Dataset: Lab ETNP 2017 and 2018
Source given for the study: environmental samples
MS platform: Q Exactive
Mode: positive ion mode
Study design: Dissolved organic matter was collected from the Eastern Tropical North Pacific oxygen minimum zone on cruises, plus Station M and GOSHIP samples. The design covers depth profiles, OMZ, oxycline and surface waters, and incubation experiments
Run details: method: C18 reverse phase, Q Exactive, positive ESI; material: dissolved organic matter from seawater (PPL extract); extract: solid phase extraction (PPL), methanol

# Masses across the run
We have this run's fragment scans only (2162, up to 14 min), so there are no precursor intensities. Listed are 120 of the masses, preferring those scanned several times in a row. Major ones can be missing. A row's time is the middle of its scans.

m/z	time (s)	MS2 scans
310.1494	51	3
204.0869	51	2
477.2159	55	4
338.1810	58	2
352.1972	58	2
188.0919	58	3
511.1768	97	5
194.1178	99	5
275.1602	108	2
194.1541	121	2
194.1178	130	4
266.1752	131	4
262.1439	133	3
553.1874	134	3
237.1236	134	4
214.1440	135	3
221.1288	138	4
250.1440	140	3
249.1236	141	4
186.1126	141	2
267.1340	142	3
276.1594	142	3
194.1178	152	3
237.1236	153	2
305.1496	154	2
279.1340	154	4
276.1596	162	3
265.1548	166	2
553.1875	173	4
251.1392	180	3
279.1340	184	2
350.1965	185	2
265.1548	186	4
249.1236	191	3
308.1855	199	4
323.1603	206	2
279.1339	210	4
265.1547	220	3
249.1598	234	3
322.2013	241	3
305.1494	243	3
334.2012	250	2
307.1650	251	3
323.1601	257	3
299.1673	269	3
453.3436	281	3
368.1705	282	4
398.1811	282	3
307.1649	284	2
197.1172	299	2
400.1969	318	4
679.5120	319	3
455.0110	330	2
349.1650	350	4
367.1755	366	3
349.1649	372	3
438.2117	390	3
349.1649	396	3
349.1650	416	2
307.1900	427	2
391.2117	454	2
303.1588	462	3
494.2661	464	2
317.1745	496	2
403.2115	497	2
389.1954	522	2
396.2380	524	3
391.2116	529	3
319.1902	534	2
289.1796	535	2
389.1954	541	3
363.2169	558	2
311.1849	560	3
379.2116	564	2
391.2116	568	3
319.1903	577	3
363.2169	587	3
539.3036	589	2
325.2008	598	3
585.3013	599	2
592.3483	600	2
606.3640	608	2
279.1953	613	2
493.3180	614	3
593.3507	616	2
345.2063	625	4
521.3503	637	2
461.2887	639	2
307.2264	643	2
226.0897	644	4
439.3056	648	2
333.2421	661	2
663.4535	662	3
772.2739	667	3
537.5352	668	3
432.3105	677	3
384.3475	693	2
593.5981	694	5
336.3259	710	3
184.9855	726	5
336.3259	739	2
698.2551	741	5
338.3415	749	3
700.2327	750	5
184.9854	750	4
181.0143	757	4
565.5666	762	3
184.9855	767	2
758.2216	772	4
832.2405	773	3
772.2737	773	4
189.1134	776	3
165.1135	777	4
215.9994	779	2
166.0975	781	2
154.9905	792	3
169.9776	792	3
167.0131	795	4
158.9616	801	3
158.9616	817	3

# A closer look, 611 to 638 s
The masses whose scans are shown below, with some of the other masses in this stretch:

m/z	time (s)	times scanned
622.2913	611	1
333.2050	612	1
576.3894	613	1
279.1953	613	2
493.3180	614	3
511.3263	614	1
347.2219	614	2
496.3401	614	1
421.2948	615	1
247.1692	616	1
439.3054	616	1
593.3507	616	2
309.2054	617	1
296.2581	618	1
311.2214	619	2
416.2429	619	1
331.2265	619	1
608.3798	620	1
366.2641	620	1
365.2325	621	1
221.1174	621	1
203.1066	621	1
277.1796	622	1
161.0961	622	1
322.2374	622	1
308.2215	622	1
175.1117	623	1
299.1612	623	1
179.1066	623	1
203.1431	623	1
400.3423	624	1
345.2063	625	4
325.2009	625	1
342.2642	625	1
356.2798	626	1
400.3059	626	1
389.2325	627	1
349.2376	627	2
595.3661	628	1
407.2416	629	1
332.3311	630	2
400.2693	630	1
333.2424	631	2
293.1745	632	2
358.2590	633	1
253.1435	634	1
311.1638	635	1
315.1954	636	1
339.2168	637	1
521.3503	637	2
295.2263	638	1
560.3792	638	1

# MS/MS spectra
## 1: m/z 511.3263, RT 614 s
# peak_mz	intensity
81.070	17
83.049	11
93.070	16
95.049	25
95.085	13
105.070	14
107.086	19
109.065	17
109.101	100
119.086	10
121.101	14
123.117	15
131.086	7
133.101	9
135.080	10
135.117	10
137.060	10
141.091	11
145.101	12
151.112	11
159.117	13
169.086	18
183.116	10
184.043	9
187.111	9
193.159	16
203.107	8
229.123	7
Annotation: Likely formula C28H46O8 ([M+H]+, ion C28H47O8+).
Peak assignments:
- 229.123 C15H17O2+
- 203.107 C13H15O2+
- 193.159 C13H21O+
- 187.111 C13H15O+
- 183.116 C14H15+
- 169.086 C9H13O3+
- 159.117 C12H15+
- 151.112 C10H15O+
- 141.091 C8H13O2+
- 137.060 C8H9O2+
- 135.117 C10H15+
- 131.086 C10H11+
- 123.117 C9H15+
- 119.086 C9H11+
- 109.101 C8H13+
- 109.065 C7H9O+
- 107.086 C8H11+
- 105.070 C8H9+
- 95.085 C7H11+
- 95.049 C6H7O+
- 93.070 C7H9+
- 83.049 C5H7O+
- 81.070 C6H9+

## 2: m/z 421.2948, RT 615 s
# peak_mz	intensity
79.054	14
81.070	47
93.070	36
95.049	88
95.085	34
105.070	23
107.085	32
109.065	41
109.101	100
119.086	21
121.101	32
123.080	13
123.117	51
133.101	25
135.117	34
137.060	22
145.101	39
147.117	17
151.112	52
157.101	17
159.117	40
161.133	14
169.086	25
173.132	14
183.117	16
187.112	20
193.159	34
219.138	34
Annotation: Composition C25H41O5+; not identified further.
Peak assignments:
- 219.138 C14H19O2+
- 193.159 C13H21O+
- 187.112 C13H15O+
- 183.117 C14H15+
- 173.132 C13H17+
- 169.086 C9H13O3+
- 161.133 C12H17+
- 159.117 C12H15+
- 157.101 C12H13+
- 151.112 C10H15O+
- 147.117 C11H15+
- 137.060 C8H9O2+
- 135.117 C10H15+
- 123.117 C9H15+
- 123.080 C8H11O+
- 119.086 C9H11+
- 109.101 C8H13+
- 109.065 C7H9O+
- 107.085 C8H11+
- 105.070 C8H9+
- 95.085 C7H11+
- 95.049 C6H7O+
- 93.070 C7H9+
- 81.070 C6H9+
- 79.054 C6H7+

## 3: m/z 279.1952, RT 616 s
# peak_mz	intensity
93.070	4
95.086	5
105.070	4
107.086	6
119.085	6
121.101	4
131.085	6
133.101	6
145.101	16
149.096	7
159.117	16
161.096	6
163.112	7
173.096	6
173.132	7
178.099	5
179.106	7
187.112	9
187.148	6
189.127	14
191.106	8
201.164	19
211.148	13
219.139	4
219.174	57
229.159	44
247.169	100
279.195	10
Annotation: Composition C17H27O3+; not identified further.
Peak assignments:
- 279.195 precursor
- 247.169 C16H23O2+ (CH4O lost)
- 229.159 C16H21O+
- 219.174 C15H23O+ (C2H4O2 lost)
- 219.139 C14H19O2+ (C3H8O lost)
- 211.148 C16H19+
- 201.164 C15H21+ (C2H6O3 lost)
- 191.106 C12H15O2+ (C5H12O lost)
- 189.127 C13H17O+ (C4H10O2 lost)
- 187.148 C14H19+ (C3H8O3 lost)
- 179.106 C11H15O2+
- 173.132 C13H17+
- 163.112 C11H15O+
- 161.096 C11H13O+
- 159.117 C12H15+
- 149.096 C10H13O+
- 131.085 C10H11+
- 119.085 C9H11+
- 107.086 C8H11+
- 105.070 C8H9+
- 95.086 C7H11+
- 93.070 C7H9+

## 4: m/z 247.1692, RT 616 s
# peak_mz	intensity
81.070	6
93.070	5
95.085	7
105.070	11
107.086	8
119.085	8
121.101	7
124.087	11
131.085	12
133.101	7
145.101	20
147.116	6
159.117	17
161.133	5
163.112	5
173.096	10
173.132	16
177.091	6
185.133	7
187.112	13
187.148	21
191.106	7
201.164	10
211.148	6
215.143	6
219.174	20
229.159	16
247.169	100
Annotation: Composition C16H23O2+; not identified further.
Peak assignments:
- 247.169 precursor
- 229.159 C16H21O+ (H2O lost)
- 219.174 C15H23O+ (CO lost)
- 215.143 C15H19O+ (CH4O lost)
- 211.148 C16H19+ (2 H2O lost)
- 201.164 C15H21+ (CH2O2 lost)
- 191.106 C12H15O2+ (C4H8 lost)
- 187.148 C14H19+ (C2H4O2 lost)
- 187.112 C13H15O+ (C3H8O lost)
- 185.133 C14H17+ (C2H6O2 lost)
- 177.091 C11H13O2+ (C5H10 lost)
- 173.132 C13H17+ (C3H6O2 lost)
- 173.096 C12H13O+ (C4H10O lost)
- 163.112 C11H15O+ (C5H8O lost)
- 161.133 C12H17+ (C4H6O2 lost)
- 159.117 C12H15+ (C4H8O2 lost)
- 147.116 C11H15+
- 131.085 C10H11+
- 119.085 C9H11+
- 107.086 C8H11+
- 105.070 C8H9+
- 95.085 C7H11+
- 93.070 C7H9+
- 81.070 C6H9+

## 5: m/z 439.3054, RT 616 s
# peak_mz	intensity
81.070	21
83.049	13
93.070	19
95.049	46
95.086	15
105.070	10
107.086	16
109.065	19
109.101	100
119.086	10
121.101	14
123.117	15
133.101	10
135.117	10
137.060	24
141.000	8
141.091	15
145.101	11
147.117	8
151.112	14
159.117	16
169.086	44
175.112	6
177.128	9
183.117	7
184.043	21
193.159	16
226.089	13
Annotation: Likely formula C25H42O6 ([M+H]+, ion C25H43O6+).
Peak assignments:
- 193.159 C13H21O+
- 183.117 C14H15+
- 177.128 C12H17O+
- 175.112 C12H15O+
- 169.086 C9H13O3+
- 159.117 C12H15+
- 151.112 C10H15O+
- 147.117 C11H15+
- 141.091 C8H13O2+
- 137.060 C8H9O2+
- 135.117 C10H15+
- 123.117 C9H15+
- 119.086 C9H11+
- 109.101 C8H13+
- 109.065 C7H9O+
- 107.086 C8H11+
- 105.070 C8H9+
- 95.086 C7H11+
- 95.049 C6H7O+
- 93.070 C7H9+
- 83.049 C5H7O+
- 81.070 C6H9+

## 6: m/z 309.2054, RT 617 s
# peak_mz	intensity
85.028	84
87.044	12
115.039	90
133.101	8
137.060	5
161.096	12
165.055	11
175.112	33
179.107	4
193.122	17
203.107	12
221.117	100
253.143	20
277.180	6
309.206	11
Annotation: Likely formula C18H28O4 ([M+H]+, ion C18H29O4+).
Peak assignments:
- 309.206 precursor
- 277.180 C17H25O3+ (CH4O lost)
- 253.143 C14H21O4+ (C4H8 lost)
- 221.117 C13H17O3+ (C5H12O lost)
- 193.122 C12H17O2+
- 179.107 C11H15O2+
- 175.112 C12H15O+
- 165.055 C9H9O3+
- 161.096 C11H13O+
- 137.060 C8H9O2+
- 115.039 C5H7O3+
- 87.044 C4H7O2+
- 85.028 C4H5O2+

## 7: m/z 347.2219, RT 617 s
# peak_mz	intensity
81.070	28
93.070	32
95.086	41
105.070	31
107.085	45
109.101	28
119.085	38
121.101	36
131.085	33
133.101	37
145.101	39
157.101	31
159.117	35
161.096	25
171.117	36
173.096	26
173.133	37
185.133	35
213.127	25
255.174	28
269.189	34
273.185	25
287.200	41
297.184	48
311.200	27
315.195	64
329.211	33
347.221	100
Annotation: Composition C21H31O4+; not identified further.
Peak assignments:
- 347.221 precursor
- 329.211 C21H29O3+ (H2O lost)
- 315.195 C20H27O3+ (CH4O lost)
- 311.200 C21H27O2+ (2 H2O lost)
- 297.184 C20H25O2+
- 287.200 C19H27O2+ (C2H4O2 lost)
- 273.185 C18H25O2+ (C3H6O2 lost)
- 269.189 C19H25O+ (C2H6O3 lost)
- 255.174 C18H23O+ (C3H8O3 lost)
- 213.127 C15H17O+
- 185.133 C14H17+
- 173.133 C13H17+
- 173.096 C12H13O+
- 171.117 C13H15+
- 161.096 C11H13O+
- 159.117 C12H15+
- 157.101 C12H13+
- 131.085 C10H11+
- 119.085 C9H11+
- 109.101 C8H13+
- 107.085 C8H11+
- 105.070 C8H9+
- 95.086 C7H11+
- 93.070 C7H9+
- 81.070 C6H9+

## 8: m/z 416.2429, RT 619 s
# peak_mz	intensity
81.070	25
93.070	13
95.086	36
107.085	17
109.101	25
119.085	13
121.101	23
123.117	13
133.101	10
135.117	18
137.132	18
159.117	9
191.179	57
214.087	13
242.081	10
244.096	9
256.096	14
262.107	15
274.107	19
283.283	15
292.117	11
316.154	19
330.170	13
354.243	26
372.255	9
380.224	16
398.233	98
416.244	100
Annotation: Composition C24H34NO5+; not identified further.
Peak assignments:
- 416.244 precursor
- 398.233 C24H32NO4+ (H2O lost)
- 380.224 C24H30NO3+ (2 H2O lost)
- 372.255 C23H34NO3+ (CO2 lost)
- 354.243 C23H32NO2+ (CH2O3 lost)
- 330.170 C19H24NO4+ (C5H10O lost)
- 316.154 C18H22NO4+
- 292.117 C15H18NO5+
- 274.107 C15H16NO4+
- 262.107 C14H16NO4+
- 256.096 C15H14NO3+
- 244.096 C14H14NO3+
- 242.081 C14H12NO3+
- 214.087 C13H12NO2+
- 191.179 C14H23+
- 159.117 C12H15+
- 137.132 C10H17+
- 135.117 C10H15+
- 123.117 C9H15+
- 119.085 C9H11+
- 109.101 C8H13+
- 107.085 C8H11+
- 95.086 C7H11+
- 93.070 C7H9+
- 81.070 C6H9+

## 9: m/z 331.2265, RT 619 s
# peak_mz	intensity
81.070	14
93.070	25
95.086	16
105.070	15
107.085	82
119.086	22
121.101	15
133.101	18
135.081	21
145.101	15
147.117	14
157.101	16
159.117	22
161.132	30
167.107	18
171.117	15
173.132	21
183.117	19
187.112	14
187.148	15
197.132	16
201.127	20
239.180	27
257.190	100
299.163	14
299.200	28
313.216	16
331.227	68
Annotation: Composition C21H31O3+; not identified further.
Peak assignments:
- 331.227 precursor
- 313.216 C21H29O2+ (H2O lost)
- 299.200 C20H27O2+ (CH4O lost)
- 257.190 C18H25O+ (C3H6O2 lost)
- 239.180 C18H23+ (C3H8O3 lost)
- 201.127 C14H17O+
- 197.132 C15H17+
- 187.148 C14H19+
- 187.112 C13H15O+
- 183.117 C14H15+
- 173.132 C13H17+
- 171.117 C13H15+
- 167.107 C10H15O2+
- 161.132 C12H17+
- 159.117 C12H15+
- 157.101 C12H13+
- 147.117 C11H15+
- 119.086 C9H11+
- 107.085 C8H11+
- 105.070 C8H9+
- 95.086 C7H11+
- 93.070 C7H9+
- 81.070 C6H9+

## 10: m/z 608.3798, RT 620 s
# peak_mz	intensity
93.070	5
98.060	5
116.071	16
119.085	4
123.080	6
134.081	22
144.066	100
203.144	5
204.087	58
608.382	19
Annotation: Ranked ion formulas (unconfirmed): C33H54NO9+, score 0.75. Assuming C33H54NO9+: assigned product ions: 204.087 C8H14NO5+, 203.144 C14H19O+, 123.080 C8H11O+, 119.085 C9H11+, 93.070 C7H9+. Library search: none.

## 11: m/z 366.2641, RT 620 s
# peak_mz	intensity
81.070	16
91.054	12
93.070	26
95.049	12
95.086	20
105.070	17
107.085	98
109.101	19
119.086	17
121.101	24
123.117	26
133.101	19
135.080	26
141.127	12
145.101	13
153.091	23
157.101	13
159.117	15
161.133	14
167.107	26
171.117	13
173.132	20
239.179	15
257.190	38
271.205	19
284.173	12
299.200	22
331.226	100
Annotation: Composition C21H36NO4+; not identified further.
Peak assignments:
- 331.226 C21H31O3+ (H2O + NH3 lost)
- 299.200 C20H27O2+
- 271.205 C19H27O+
- 257.190 C18H25O+
- 239.179 C18H23+
- 173.132 C13H17+
- 171.117 C13H15+
- 167.107 C10H15O2+
- 161.133 C12H17+
- 159.117 C12H15+
- 157.101 C12H13+
- 153.091 C9H13O2+
- 141.127 C9H17O+
- 123.117 C9H15+
- 119.086 C9H11+
- 109.101 C8H13+
- 107.085 C8H11+
- 105.070 C8H9+
- 95.086 C7H11+
- 95.049 C6H7O+
- 93.070 C7H9+
- 91.054 C7H7+
- 81.070 C6H9+

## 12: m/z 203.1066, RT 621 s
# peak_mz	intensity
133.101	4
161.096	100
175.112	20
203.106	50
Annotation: Composition C13H15O2+; not identified further.
Peak assignments:
- 203.106 precursor
- 175.112 C12H15O+ (CO lost)
- 161.096 C11H13O+ (C2H2O lost)

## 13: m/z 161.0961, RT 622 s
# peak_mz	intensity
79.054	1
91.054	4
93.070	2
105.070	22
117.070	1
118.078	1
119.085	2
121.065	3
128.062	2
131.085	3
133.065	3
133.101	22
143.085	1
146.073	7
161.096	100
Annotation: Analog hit: 4-Phenyl-3-buten-2-one | CC(=O)C=Cc1ccccc1 | [M+H]+ | delta +14.0157 | +CH2. Ion C11H13O+, neutral C11H12O. Probably one more CH2 (methylated form or homolog); the site is not known. The link is tentative.
Peak assignments:
- 161.096 precursor
- 146.073 C10H10O+•
- 143.085 C11H11+ (H2O lost)
- 131.085 C10H11+ (CH2O lost)
- 121.065 C8H9O+ (C3H4 lost)
- 119.085 C9H11+ (C2H2O lost)
- 117.070 C9H9+ (C2H4O lost)
- 105.070 C8H9+ (C3H4O lost)
- 93.070 C7H9+ (C4H4O lost)
- 91.054 C7H7+ (C4H6O lost)
- 79.054 C6H7+ (C5H6O lost)

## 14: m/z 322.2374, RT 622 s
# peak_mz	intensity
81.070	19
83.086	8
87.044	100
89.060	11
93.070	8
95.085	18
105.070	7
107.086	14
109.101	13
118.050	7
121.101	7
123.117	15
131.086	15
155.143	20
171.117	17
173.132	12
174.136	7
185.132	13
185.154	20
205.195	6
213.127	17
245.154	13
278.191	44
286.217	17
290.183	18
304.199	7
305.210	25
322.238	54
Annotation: Composition C19H32NO3+; not identified further.
Peak assignments:
- 322.238 precursor
- 305.210 C19H29O3+ (NH3 lost)
- 286.217 C19H28NO+ (2 H2O lost)
- 245.154 C16H21O2+
- 205.195 C15H25+
- 185.154 C11H21O2+
- 173.132 C13H17+
- 171.117 C13H15+
- 155.143 C10H19O+
- 131.086 C10H11+
- 123.117 C9H15+
- 118.050 C4H8NO3+
- 109.101 C8H13+
- 107.086 C8H11+
- 105.070 C8H9+
- 95.085 C7H11+
- 93.070 C7H9+
- 87.044 C4H7O2+
- 83.086 C6H11+
- 81.070 C6H9+

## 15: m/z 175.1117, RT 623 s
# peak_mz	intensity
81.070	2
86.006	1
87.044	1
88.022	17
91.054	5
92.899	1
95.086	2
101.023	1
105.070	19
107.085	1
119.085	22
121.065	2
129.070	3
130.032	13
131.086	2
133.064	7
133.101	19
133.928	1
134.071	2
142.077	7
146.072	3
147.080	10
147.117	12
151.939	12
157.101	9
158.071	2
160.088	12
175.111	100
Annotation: Composition C12H15O+; not identified further.
Peak assignments:
- 175.111 precursor
- 160.088 C11H12O+•
- 157.101 C12H13+ (H2O lost)
- 147.117 C11H15+ (CO lost)
- 147.080 C10H11O+ (C2H4 lost)
- 146.072 C10H10O+•
- 142.077 C11H10+•
- 133.064 C9H9O+ (C3H6 lost)
- 131.086 C10H11+ (C2H4O lost)
- 129.070 C10H9+ (C2H6O lost)
- 121.065 C8H9O+ (C4H6 lost)
- 119.085 C9H11+ (C3H4O lost)
- 107.085 C8H11+ (C4H4O lost)
- 105.070 C8H9+ (C4H6O lost)
- 95.086 C7H11+ (C5H4O lost)
- 91.054 C7H7+ (C5H8O lost)
- 81.070 C6H9+ (C6H6O lost)

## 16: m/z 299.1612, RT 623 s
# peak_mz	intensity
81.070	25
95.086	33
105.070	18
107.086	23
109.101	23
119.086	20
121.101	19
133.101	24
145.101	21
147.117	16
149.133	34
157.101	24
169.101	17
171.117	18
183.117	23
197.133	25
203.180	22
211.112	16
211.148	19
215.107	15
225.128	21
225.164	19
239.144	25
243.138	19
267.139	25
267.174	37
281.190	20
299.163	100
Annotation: Composition C17H24NaO3+; not identified further. Another ion of the same compound would help confirm this.
Peak assignments:
- 299.163 precursor
- 243.138 C16H19O2+
- 239.144 C17H19O+
- 225.164 C17H21+
- 225.128 C16H17O+
- 215.107 C14H15O2+
- 211.148 C16H19+
- 211.112 C15H15O+
- 203.180 C15H23+ (C2HNaO3 lost)
- 197.133 C15H17+
- 183.117 C14H15+
- 171.117 C13H15+
- 169.101 C13H13+
- 157.101 C12H13+
- 149.133 C11H17+
- 147.117 C11H15+
- 119.086 C9H11+
- 109.101 C8H13+
- 107.086 C8H11+
- 105.070 C8H9+
- 95.086 C7H11+
- 81.070 C6H9+

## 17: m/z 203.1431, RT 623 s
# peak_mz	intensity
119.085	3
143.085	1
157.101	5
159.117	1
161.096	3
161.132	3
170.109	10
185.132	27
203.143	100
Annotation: Composition C14H19O+; not identified further.
Peak assignments:
- 203.143 precursor
- 185.132 C14H17+ (H2O lost)
- 170.109 C13H14+•
- 161.132 C12H17+ (C2H2O lost)
- 161.096 C11H13O+ (C3H6 lost)
- 159.117 C12H15+ (C2H4O lost)
- 157.101 C12H13+ (C2H6O lost)
- 143.085 C11H11+ (C3H8O lost)
- 119.085 C9H11+ (C5H8O lost)

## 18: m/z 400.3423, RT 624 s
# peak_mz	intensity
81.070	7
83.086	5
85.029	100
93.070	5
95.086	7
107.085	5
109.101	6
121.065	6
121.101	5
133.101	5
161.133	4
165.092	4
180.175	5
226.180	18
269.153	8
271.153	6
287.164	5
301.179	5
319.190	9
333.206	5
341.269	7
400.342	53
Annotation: Level 3: CAR 16:0 | C23H45NO4 | [M+H]+.
Peak assignments:
- 400.342 precursor
- 341.269 C20H37O4+ (C3H9N lost)
- 226.180 C13H24NO2+
- 180.175 C12H22N+
- 165.092 C10H13O2+
- 161.133 C12H17+
- 121.065 C8H9O+
- 109.101 C8H13+
- 107.085 C8H11+
- 95.086 C7H11+
- 93.070 C7H9+
- 85.029 C4H5O2+
- 83.086 C6H11+
- 81.070 C6H9+

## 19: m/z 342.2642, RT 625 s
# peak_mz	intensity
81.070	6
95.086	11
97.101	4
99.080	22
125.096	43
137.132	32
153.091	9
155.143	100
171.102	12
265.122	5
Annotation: Likely formula C19H32O4 ([M+NH4]+, ion C19H36NO4+).
Peak assignments:
- 171.102 C9H15O3+
- 155.143 C10H19O+
- 153.091 C9H13O2+
- 137.132 C10H17+
- 125.096 C8H13O+
- 99.080 C6H11O+
- 97.101 C7H13+
- 95.086 C7H11+
- 81.070 C6H9+

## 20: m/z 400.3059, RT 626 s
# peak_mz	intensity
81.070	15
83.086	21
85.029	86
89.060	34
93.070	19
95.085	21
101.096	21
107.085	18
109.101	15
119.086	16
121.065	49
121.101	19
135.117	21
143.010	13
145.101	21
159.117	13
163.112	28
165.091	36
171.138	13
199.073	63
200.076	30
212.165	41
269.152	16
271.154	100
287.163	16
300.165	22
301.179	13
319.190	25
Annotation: Composition C22H42NO5+; not identified further.
Peak assignments:
- 271.154 C14H23O5+
- 212.165 C12H22NO2+
- 171.138 C10H19O2+
- 165.091 C10H13O2+
- 163.112 C11H15O+
- 159.117 C12H15+
- 135.117 C10H15+
- 121.065 C8H9O+
- 119.086 C9H11+
- 109.101 C8H13+
- 107.085 C8H11+
- 101.096 C6H13O+
- 95.085 C7H11+
- 93.070 C7H9+
- 85.029 C4H5O2+
- 83.086 C6H11+
- 81.070 C6H9+

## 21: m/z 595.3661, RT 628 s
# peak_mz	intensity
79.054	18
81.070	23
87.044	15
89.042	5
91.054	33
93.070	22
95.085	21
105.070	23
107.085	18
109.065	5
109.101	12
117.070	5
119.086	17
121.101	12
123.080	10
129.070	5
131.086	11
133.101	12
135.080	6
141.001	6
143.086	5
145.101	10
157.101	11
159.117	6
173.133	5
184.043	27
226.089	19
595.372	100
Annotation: By mass alone: 173.133 C13H17+, 159.117 C12H15+, 157.101 C12H13+, 143.086 C11H11+, 131.086 C10H11+, 129.070 C10H9+, 123.080 C8H11O+, 119.086 C9H11+, 117.070 C9H9+, 109.101 C8H13+, 107.085 C8H11+, 105.070 C8H9+, 95.085 C7H11+, 93.070 C7H9+, 91.054 C7H7+, 87.044 C4H7O2+, 81.070 C6H9+, 79.054 C6H7+. Formula: undetermined. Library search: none.

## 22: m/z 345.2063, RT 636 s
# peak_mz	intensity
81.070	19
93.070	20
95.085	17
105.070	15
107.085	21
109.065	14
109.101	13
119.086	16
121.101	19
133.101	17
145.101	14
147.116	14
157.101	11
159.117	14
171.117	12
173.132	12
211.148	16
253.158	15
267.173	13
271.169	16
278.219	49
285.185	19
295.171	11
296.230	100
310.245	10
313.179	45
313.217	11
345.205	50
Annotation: Composition C21H29O4+; not identified further.
Peak assignments:
- 345.205 precursor
- 313.179 C20H25O3+ (CH4O lost)
- 285.185 C19H25O2+ (C2H4O2 lost)
- 271.169 C18H23O2+ (C3H6O2 lost)
- 267.173 C19H23O+ (C2H6O3 lost)
- 253.158 C18H21O+ (C3H8O3 lost)
- 211.148 C16H19+
- 173.132 C13H17+
- 171.117 C13H15+
- 159.117 C12H15+
- 157.101 C12H13+
- 147.116 C11H15+
- 119.086 C9H11+
- 109.101 C8H13+
- 109.065 C7H9O+
- 107.085 C8H11+
- 105.070 C8H9+
- 95.085 C7H11+
- 93.070 C7H9+
- 81.070 C6H9+

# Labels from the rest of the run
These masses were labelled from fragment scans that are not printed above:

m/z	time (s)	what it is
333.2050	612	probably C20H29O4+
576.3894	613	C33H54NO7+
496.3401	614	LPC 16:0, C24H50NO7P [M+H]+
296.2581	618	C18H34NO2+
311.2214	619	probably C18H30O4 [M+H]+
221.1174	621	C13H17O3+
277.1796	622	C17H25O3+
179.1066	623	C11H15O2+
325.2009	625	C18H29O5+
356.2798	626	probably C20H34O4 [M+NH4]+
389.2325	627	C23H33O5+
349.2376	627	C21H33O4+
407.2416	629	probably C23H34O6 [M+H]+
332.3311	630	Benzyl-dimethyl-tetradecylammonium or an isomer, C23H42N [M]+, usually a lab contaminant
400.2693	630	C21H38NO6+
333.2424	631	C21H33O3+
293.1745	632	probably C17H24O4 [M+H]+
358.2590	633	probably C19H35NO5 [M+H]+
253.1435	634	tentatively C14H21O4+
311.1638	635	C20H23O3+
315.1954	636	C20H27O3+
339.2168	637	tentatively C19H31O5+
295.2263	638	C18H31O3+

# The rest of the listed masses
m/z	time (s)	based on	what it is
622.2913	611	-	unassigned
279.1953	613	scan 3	C17H27O3+
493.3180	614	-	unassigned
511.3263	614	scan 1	probably C28H46O8 [M+H]+
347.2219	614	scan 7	C21H31O4+
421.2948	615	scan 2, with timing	probably [M+H-H2O]+ of the molecule that gives 439.3054 (C25H42O6)
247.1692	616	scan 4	C16H23O2+
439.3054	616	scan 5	probably C25H42O6 [M+H]+
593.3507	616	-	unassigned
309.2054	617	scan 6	probably C18H28O4 [M+H]+
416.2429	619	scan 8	C24H34NO5+
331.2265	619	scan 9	C21H31O3+
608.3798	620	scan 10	unassigned
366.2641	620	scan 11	C21H36NO4+
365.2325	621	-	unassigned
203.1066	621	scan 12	C13H15O2+
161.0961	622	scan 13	probably C11H12O [M+H]+
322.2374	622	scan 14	C19H32NO3+
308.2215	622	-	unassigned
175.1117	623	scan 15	C12H15O+
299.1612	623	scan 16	probably C17H24NaO3+
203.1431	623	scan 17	C14H19O+
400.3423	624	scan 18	CAR 16:0, C23H45NO4 [M+H]+
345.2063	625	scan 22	C21H29O4+
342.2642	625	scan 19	probably C19H32O4 [M+NH4]+
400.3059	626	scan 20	C22H42NO5+
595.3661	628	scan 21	unassigned
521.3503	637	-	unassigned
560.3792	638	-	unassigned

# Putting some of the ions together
- At 616 s, 2 masses probably come from one molecule, C25H42O6: 439.3054 [M+H]+ and 421.2948 [M+H-H2O]+.